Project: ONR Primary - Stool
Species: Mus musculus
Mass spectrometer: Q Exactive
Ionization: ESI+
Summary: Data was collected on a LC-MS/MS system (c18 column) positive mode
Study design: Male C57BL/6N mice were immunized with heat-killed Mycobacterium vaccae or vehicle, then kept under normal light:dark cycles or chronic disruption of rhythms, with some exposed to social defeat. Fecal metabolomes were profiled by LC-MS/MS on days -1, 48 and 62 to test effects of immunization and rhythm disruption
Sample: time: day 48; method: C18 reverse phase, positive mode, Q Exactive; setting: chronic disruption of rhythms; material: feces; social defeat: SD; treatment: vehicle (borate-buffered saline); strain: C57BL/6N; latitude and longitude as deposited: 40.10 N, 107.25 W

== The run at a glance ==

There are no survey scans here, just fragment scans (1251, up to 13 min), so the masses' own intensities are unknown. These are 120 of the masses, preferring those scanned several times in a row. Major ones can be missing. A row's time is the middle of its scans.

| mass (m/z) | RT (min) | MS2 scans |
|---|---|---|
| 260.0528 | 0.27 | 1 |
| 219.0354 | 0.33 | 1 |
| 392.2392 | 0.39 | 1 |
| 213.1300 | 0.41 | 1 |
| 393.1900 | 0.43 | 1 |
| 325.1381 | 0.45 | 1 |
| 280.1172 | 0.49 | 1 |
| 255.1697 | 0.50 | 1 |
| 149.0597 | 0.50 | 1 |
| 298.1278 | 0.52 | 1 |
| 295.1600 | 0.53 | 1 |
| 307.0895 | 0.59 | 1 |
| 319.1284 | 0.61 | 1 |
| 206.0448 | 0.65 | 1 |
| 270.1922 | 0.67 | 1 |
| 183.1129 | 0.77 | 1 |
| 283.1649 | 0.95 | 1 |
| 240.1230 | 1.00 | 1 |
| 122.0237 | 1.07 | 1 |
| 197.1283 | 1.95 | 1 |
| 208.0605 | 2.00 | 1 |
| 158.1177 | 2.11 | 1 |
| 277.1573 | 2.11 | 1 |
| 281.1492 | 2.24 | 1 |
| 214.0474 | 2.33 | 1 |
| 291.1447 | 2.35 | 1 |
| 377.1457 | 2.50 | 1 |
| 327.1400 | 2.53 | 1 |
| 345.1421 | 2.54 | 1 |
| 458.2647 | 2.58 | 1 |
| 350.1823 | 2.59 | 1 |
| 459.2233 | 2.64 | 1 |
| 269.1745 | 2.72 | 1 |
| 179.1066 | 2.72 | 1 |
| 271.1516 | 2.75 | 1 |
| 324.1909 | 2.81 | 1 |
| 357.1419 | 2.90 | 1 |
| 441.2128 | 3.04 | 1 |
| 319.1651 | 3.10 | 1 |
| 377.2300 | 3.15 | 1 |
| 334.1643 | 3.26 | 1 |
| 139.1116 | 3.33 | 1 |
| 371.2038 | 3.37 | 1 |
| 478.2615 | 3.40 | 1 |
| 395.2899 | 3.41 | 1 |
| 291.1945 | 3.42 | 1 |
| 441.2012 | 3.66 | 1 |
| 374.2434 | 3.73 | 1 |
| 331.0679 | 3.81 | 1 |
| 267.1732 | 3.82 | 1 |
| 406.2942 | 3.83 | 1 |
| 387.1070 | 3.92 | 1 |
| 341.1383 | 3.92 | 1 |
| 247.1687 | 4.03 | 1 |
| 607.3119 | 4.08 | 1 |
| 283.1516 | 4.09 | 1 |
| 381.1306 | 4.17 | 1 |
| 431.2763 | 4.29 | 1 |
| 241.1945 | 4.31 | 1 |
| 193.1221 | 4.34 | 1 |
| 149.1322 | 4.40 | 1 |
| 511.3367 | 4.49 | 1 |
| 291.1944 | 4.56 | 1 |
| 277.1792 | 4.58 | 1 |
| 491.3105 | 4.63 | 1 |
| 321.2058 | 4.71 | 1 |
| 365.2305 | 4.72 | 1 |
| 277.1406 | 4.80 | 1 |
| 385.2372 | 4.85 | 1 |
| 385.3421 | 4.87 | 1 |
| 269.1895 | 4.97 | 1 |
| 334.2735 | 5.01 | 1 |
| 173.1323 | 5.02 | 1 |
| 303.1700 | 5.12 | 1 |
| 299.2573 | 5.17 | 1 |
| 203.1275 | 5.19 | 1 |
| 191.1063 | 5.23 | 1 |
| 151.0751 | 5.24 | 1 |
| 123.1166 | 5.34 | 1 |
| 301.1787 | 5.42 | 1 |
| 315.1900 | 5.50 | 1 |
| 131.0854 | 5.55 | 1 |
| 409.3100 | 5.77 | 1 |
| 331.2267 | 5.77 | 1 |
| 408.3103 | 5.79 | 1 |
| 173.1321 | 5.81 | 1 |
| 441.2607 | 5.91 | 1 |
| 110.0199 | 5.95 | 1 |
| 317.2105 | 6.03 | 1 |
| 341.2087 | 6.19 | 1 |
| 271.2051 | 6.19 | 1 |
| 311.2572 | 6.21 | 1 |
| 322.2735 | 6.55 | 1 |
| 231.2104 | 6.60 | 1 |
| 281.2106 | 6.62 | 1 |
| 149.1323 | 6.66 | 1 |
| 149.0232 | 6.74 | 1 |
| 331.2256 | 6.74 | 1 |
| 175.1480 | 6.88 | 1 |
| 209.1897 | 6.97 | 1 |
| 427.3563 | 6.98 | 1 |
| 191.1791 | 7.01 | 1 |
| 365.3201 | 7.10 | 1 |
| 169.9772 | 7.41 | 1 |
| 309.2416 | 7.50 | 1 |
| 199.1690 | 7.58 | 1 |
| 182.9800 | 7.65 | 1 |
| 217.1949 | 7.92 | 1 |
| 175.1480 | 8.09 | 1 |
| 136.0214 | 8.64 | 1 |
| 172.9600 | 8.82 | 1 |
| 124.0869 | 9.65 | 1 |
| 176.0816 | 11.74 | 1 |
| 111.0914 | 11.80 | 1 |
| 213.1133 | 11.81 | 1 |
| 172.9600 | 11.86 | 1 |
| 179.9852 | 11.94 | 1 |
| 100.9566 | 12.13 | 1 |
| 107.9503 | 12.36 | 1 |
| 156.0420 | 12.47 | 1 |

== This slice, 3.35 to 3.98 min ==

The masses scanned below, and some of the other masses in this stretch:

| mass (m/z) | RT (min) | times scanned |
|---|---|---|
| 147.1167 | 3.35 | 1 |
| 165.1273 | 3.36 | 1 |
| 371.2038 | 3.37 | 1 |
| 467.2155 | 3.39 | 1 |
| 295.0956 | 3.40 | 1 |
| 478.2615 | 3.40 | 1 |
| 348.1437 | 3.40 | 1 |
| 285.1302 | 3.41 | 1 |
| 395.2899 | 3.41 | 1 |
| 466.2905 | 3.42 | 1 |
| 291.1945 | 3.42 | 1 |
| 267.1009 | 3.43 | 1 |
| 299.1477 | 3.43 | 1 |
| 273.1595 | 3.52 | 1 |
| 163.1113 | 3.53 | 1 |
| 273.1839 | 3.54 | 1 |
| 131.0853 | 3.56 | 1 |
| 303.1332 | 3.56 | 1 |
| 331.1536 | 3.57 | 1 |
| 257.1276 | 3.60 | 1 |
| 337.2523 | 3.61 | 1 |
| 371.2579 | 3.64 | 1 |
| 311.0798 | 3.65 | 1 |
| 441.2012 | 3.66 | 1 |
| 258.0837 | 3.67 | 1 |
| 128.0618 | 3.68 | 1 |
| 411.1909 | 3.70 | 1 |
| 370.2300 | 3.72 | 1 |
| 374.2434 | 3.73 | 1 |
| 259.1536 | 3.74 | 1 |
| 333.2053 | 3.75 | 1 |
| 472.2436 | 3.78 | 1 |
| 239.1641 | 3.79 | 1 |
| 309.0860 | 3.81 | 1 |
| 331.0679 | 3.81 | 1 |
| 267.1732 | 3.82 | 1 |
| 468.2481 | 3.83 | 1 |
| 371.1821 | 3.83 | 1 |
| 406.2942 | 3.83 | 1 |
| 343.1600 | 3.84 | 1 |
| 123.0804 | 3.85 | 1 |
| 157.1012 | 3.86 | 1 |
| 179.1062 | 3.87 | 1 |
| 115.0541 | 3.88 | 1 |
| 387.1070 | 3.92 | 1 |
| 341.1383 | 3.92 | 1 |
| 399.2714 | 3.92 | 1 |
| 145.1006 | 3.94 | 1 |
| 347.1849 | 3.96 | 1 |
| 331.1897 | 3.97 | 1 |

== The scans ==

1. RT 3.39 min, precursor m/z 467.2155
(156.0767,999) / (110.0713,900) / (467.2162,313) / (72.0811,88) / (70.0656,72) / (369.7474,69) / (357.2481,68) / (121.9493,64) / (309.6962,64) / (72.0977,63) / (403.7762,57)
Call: Composition C24H32N2NaO6+; not identified further. This ion alone may not settle the call.

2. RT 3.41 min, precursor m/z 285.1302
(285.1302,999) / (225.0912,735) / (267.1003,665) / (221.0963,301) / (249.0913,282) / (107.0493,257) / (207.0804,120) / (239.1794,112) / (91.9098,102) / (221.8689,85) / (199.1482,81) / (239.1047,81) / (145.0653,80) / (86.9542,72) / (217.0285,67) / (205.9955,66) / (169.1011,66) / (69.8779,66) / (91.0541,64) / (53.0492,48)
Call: Reads as calcium adduct ion (CaC12H25N2OS+). Estimated probability 0.55.

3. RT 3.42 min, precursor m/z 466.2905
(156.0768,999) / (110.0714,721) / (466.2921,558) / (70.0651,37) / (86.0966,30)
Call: Best ion formula, uncertain: C24H40N3O6+. This scan alone may not settle the call. Estimated probability 0.78.
Peak formulas, by exact mass: 110.0714 = C5H8N3+ | 156.0768 = C6H10N3O2+ | 466.2921 = precursor

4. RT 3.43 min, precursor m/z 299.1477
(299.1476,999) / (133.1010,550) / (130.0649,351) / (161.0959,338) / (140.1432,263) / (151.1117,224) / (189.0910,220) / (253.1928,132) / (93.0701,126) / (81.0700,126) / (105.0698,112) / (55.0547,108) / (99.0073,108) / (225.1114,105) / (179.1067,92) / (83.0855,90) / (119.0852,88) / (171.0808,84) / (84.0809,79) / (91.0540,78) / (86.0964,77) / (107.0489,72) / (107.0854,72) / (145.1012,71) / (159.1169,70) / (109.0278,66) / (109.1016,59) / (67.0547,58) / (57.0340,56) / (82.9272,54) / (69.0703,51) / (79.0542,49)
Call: Mass differences fit C6H12O6 to 119.0852. Low-mass fragments fit 159.1169 C12H15+, 151.1117 C10H15O+, 145.1012 C11H13+, 140.1432 C9H18N+, 133.1010 C10H13+, 130.0649 C9H8N+, 119.0852 C9H11+, 109.1016 C8H13+, 107.0854 C8H11+, 107.0489 C7H7O+, 105.0698 C8H9+, 99.0073 C4H3O3+, 93.0701 C7H9+, 91.0540 C7H7+, 86.0964 C5H12N+, 84.0809 C5H10N+, 83.0855 C6H11+, 81.0700 C6H9+, 79.0542 C6H7+, 69.0703 C5H9+, 67.0547 C5H7+, 57.0340 C3H5O+, 55.0547 C4H7+. Possible markers: 130.0649 (indole methylene).

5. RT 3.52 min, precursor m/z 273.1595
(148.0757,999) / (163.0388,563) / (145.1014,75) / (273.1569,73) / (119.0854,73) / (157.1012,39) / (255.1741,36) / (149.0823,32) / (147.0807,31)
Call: Best ion formula, uncertain: C16H21N2O2+. This scan alone may not settle the call. Estimated probability 0.82.
Peak formulas, by exact mass: 119.0854 = C9H11+ | 145.1014 = C11H13+ | 148.0757 = C9H10NO+ | 273.1569 = precursor

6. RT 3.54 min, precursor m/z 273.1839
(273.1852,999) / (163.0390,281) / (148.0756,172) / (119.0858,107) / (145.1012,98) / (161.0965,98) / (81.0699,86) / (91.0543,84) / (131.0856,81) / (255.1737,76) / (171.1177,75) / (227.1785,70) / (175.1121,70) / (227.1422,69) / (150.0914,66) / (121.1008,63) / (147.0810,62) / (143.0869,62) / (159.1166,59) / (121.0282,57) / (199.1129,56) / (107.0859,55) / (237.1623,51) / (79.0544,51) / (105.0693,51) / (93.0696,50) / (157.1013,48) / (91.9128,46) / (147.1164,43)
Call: Best ion formula, uncertain: C18H25O2+. Estimated probability 0.55.
Peak formulas, by exact mass: 79.0544 = C6H7+ | 81.0699 = C6H9+ | 91.0543 = C7H7+ | 93.0696 = C7H9+ | 105.0693 = C8H9+ | 107.0859 = C8H11+ | 119.0858 = C9H11+ | 121.0282 = C7H5O2+ | 121.1008 = C9H13+ | 131.0856 = C10H11+ | 145.1012 = C11H13+ | 147.0810 = C10H11O+ | 147.1164 = C11H15+ | 157.1013 = C12H13+ | 159.1166 = C12H15+ | 161.0965 = C11H13O+ | 171.1177 = C13H15+ | 175.1121 = C12H15O+ (loss of C6H10O) | 227.1422 = C16H19O+ (loss of C2H6O) | 227.1785 = C17H23+ (loss of CH2O2) | 255.1737 = C18H23O+ (loss of H2O) | 273.1852 = precursor

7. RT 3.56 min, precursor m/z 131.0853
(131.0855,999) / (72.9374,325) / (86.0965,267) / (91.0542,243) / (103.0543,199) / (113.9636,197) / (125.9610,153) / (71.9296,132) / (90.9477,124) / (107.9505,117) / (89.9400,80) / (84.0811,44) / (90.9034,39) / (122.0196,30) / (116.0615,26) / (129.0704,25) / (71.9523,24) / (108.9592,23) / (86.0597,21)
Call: Mass differences fit C2H4 to 103.0543. Low-mass fragments fit 129.0704 C10H9+, 103.0543 C8H7+, 91.0542 C7H7+. Possible markers: 91.0542 (benzyl or tropylium).

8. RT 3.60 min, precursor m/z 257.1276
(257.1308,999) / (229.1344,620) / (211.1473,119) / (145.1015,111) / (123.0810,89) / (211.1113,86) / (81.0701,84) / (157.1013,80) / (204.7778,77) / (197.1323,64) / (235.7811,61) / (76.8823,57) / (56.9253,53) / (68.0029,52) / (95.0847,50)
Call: Ranked ion formulas (unconfirmed): C15H17N2O2+ 0.75. The first would be C15H16N2O2 as [M+H]+. Under C15H17N2O2+: fragments: 229.1344 C14H17N2O+, 157.1013 C12H13+, 145.1015 C11H13+, 123.0810 C8H11O+, 95.0847 C7H11+, 81.0701 C6H9+.

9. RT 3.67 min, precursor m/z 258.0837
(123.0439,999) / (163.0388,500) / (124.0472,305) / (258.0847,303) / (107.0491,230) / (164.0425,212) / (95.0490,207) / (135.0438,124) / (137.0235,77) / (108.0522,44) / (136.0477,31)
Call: Best ion formula, uncertain: C15H13O4+. What was isolated is the M+1 isotope of that ion. Estimated probability 0.57.

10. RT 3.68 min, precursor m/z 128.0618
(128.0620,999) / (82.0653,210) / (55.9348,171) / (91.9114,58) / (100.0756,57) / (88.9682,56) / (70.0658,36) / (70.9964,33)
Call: Reads as inorganic or metal-containing ion. This scan alone may not settle the call. Estimated probability 0.78.

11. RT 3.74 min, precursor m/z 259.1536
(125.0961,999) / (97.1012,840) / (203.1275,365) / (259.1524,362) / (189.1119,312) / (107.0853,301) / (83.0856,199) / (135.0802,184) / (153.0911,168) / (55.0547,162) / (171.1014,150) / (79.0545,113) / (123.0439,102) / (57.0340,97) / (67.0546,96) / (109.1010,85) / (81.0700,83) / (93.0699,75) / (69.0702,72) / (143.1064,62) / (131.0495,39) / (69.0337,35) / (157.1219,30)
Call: Ion C13H23O5+, likely [M+H]+ of C13H22O5; structure open. Estimated probability 0.87.
Peak formulas, by exact mass: 55.0547 = C4H7+ | 57.0340 = C3H5O+ | 67.0546 = C5H7+ | 69.0702 = C5H9+ | 79.0545 = C6H7+ | 81.0700 = C6H9+ | 83.0856 = C6H11+ | 93.0699 = C7H9+ | 97.1012 = C7H13+ | 107.0853 = C8H11+ | 109.1010 = C8H13+ | 123.0439 = C7H7O2+ | 125.0961 = C8H13O+ | 135.0802 = C9H11O+ | 143.1064 = C8H15O2+ | 153.0911 = C9H13O2+ | 171.1014 = C9H15O3+ (loss of C4H8O2) | 189.1119 = C9H17O4+ (loss of C4H6O) | 203.1275 = C10H19O4+ (loss of C3H4O) | 259.1524 = precursor
Ranked candidates for C13H22O5 [M+H]+: COC(=O)CCCCCCCC(=O)OCC1CO1 (in silico) 0.05 | 9-[(3-methyloxiran-2-yl)methoxy]-9-oxononanoic acid, CC1OC1COC(=O)CCCCCCCC(=O)O 0.04 | 10-(oxiran-2-ylmethoxy)-10-oxodecanoic acid, O=C(O)CCCCCCCCC(=O)OCC1CO1 0.03 | something else 0.88

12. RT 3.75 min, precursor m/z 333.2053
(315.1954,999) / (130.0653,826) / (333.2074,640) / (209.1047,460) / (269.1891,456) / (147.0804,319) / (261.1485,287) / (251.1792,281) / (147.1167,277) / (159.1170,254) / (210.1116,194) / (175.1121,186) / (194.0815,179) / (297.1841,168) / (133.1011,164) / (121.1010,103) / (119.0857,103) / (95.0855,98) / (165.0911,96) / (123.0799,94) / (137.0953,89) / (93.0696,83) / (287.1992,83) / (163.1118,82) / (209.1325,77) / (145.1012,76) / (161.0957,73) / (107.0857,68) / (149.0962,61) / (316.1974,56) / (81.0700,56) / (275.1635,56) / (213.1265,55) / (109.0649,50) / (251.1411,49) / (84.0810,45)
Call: Ion C20H29O4+, likely [M+H]+ of C20H28O4; structure open. Estimated probability 0.84.
Peak formulas, by exact mass: 81.0700 = C6H9+ | 93.0696 = C7H9+ | 95.0855 = C7H11+ | 107.0857 = C8H11+ | 109.0649 = C7H9O+ | 119.0857 = C9H11+ | 121.1010 = C9H13+ | 123.0799 = C8H11O+ | 133.1011 = C10H13+ | 137.0953 = C9H13O+ | 145.1012 = C11H13+ | 147.0804 = C10H11O+ | 147.1167 = C11H15+ | 149.0962 = C10H13O+ | 159.1170 = C12H15+ | 161.0957 = C11H13O+ | 163.1118 = C11H15O+ | 165.0911 = C10H13O2+ | 175.1121 = C12H15O+ | 213.1265 = C15H17O+ | 251.1792 = C19H23+ | 261.1485 = C16H21O3+ (loss of C4H8O) | 269.1891 = C19H25O+ (loss of CH2O2 + H2O) | 275.1635 = C17H23O3+ (loss of C3H6O) | 287.1992 = C19H27O2+ (loss of CH2O2) | 297.1841 = C20H25O2+ (loss of 2 H2O) | 315.1954 = C20H27O3+ (loss of H2O) | 333.2074 = precursor

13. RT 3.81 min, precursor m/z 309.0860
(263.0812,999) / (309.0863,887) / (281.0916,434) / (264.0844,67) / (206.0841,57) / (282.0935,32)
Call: Likely Flazin, O=C(O)c1cc2c([nH]c3ccccc32)c(-c2ccc(CO)o2)n1 (C17H12N2O4, [M+H]+). Estimated probability 0.76.
Peak formulas, by exact mass: 263.0812 = C16H11N2O2+ (loss of CH2O2) | 281.0916 = C16H13N2O3+ (loss of CO) | 309.0863 = precursor
Ranked candidates for C17H12N2O4 [M+H]+: Flazin, O=C(O)c1cc2c([nH]c3ccccc32)c(-c2ccc(CO)o2)n1 0.76 | something else 0.24

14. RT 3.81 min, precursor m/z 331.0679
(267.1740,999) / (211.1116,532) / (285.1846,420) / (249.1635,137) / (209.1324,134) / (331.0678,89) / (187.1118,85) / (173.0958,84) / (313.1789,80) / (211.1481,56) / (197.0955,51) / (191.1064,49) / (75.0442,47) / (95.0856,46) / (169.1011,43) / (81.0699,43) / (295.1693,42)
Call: Elutes with scan 13, and the two masses fit one molecule, C17H12N2O4, as [M+H]+ there and [M+Na]+ here. That would make the ion C17H12N2NaO4+.

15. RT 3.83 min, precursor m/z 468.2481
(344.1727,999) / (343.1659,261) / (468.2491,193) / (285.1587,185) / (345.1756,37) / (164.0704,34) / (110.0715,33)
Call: Best ion formula, uncertain: C26H34N3O5+. This spectrum alone may not be enough to confirm it. Estimated probability 0.78.
Peak formulas, by exact mass: 285.1587 = C17H21N2O2+ | 343.1659 = C19H23N2O4+ | 344.1727 = C19H24N2O4+• | 468.2491 = precursor

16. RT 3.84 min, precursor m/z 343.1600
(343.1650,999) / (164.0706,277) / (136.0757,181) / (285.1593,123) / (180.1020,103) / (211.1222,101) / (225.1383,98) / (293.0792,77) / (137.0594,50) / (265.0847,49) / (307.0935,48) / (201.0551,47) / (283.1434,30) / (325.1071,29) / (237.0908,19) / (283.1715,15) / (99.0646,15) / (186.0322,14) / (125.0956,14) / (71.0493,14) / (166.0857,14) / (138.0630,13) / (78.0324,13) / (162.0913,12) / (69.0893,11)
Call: Low-mass fragments fit 136.0757 C8H10NO+, 71.0493 C4H7O+. Possible markers: 136.0757 (tyrosine immonium).

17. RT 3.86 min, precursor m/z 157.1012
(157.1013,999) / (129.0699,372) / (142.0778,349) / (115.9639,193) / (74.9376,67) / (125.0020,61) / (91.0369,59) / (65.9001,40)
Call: Best ion formula, uncertain: C12H13+. May be an in-source fragment. Estimated probability 0.59.
Peak formulas, by exact mass: 129.0699 = C10H9+ (loss of C2H4) | 142.0778 = C11H10+• | 157.1013 = precursor

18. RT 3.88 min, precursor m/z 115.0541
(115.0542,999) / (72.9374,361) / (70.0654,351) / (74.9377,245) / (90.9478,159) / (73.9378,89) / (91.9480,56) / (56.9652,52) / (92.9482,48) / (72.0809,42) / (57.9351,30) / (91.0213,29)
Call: No annotation.

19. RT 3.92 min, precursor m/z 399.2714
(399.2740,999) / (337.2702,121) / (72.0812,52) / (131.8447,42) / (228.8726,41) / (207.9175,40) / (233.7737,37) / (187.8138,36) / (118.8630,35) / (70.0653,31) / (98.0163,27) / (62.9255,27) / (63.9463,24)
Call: Low-mass fragments fit 72.0812 C4H10N+, 70.0653 C4H8N+. Possible markers: 70.0653 (proline immonium).

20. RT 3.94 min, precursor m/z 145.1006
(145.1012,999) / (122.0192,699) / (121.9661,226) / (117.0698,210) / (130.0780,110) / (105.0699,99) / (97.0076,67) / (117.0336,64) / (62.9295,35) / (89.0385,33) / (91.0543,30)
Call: Composition C11H13+; not identified further. This scan alone may not settle the call.

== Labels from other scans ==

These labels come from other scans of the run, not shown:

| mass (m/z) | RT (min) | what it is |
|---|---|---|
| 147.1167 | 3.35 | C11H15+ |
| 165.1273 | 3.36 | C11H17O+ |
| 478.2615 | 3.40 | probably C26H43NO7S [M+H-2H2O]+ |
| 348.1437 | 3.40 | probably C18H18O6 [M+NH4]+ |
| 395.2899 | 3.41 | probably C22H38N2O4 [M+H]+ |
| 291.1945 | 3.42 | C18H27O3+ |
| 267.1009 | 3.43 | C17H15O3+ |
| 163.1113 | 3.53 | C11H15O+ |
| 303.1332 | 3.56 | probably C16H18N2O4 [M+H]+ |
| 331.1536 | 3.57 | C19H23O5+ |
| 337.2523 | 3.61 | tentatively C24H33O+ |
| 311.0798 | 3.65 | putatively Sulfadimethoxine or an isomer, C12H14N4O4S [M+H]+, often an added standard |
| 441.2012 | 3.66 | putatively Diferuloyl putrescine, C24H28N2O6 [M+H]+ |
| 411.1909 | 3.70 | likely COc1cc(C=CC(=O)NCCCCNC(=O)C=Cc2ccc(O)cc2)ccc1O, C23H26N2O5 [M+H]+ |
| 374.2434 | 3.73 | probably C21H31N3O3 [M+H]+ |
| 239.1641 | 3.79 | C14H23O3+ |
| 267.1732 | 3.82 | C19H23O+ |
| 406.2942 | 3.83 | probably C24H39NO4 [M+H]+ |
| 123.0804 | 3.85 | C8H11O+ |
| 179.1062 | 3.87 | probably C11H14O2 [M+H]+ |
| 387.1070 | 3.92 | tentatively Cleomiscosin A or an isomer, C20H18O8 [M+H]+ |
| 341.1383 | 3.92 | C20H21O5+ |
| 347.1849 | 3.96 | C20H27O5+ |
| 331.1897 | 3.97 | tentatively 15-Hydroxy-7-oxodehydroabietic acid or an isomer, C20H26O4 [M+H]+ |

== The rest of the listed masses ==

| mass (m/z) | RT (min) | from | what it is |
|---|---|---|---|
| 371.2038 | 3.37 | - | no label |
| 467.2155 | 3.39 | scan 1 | probably C24H32N2NaO6+ |
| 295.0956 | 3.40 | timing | probably [M+H-2H2O]+ of the molecule that gives 348.1437 (C18H18O6) |
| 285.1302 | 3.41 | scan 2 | probably a calcium adduct ion |
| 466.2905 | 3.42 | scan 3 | tentatively C24H40N3O6+ |
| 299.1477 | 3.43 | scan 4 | no label |
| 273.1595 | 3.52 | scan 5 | tentatively C16H21N2O2+ |
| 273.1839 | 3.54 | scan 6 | tentatively C18H25O2+ |
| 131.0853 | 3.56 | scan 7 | no label |
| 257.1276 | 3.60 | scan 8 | no label |
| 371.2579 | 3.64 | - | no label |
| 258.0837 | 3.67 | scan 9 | perhaps an isotope peak of C15H13O4+ |
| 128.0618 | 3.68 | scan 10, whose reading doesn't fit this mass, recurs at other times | no label (perhaps background, or a peak's tail) |
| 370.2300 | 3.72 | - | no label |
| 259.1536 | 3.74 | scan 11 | probably C13H22O5 [M+H]+ |
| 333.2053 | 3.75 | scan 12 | probably C20H28O4 [M+H]+ |
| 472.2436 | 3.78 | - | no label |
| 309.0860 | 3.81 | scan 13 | likely Flazin, C17H12N2O4 [M+H]+ |
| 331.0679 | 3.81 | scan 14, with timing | probably [M+Na]+ of the molecule that gives 309.0860 (likely Flazin) |
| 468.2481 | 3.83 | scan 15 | tentatively C26H34N3O5+ |
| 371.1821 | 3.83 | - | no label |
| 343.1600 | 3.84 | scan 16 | no label |
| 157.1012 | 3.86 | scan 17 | tentatively C12H13+ |
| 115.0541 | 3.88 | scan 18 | no label |
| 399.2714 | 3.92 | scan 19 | no label |
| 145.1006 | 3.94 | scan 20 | probably C11H13+ |

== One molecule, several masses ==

- At 3.40 min, 2 masses probably come from one molecule, C18H18O6: 348.1437 [M+NH4]+ and 295.0956 [M+H-2H2O]+.
- At 3.81 min, 2 masses probably come from one molecule, likely Flazin (C17H12N2O4): 309.0860 [M+H]+ and 331.0679 [M+Na]+.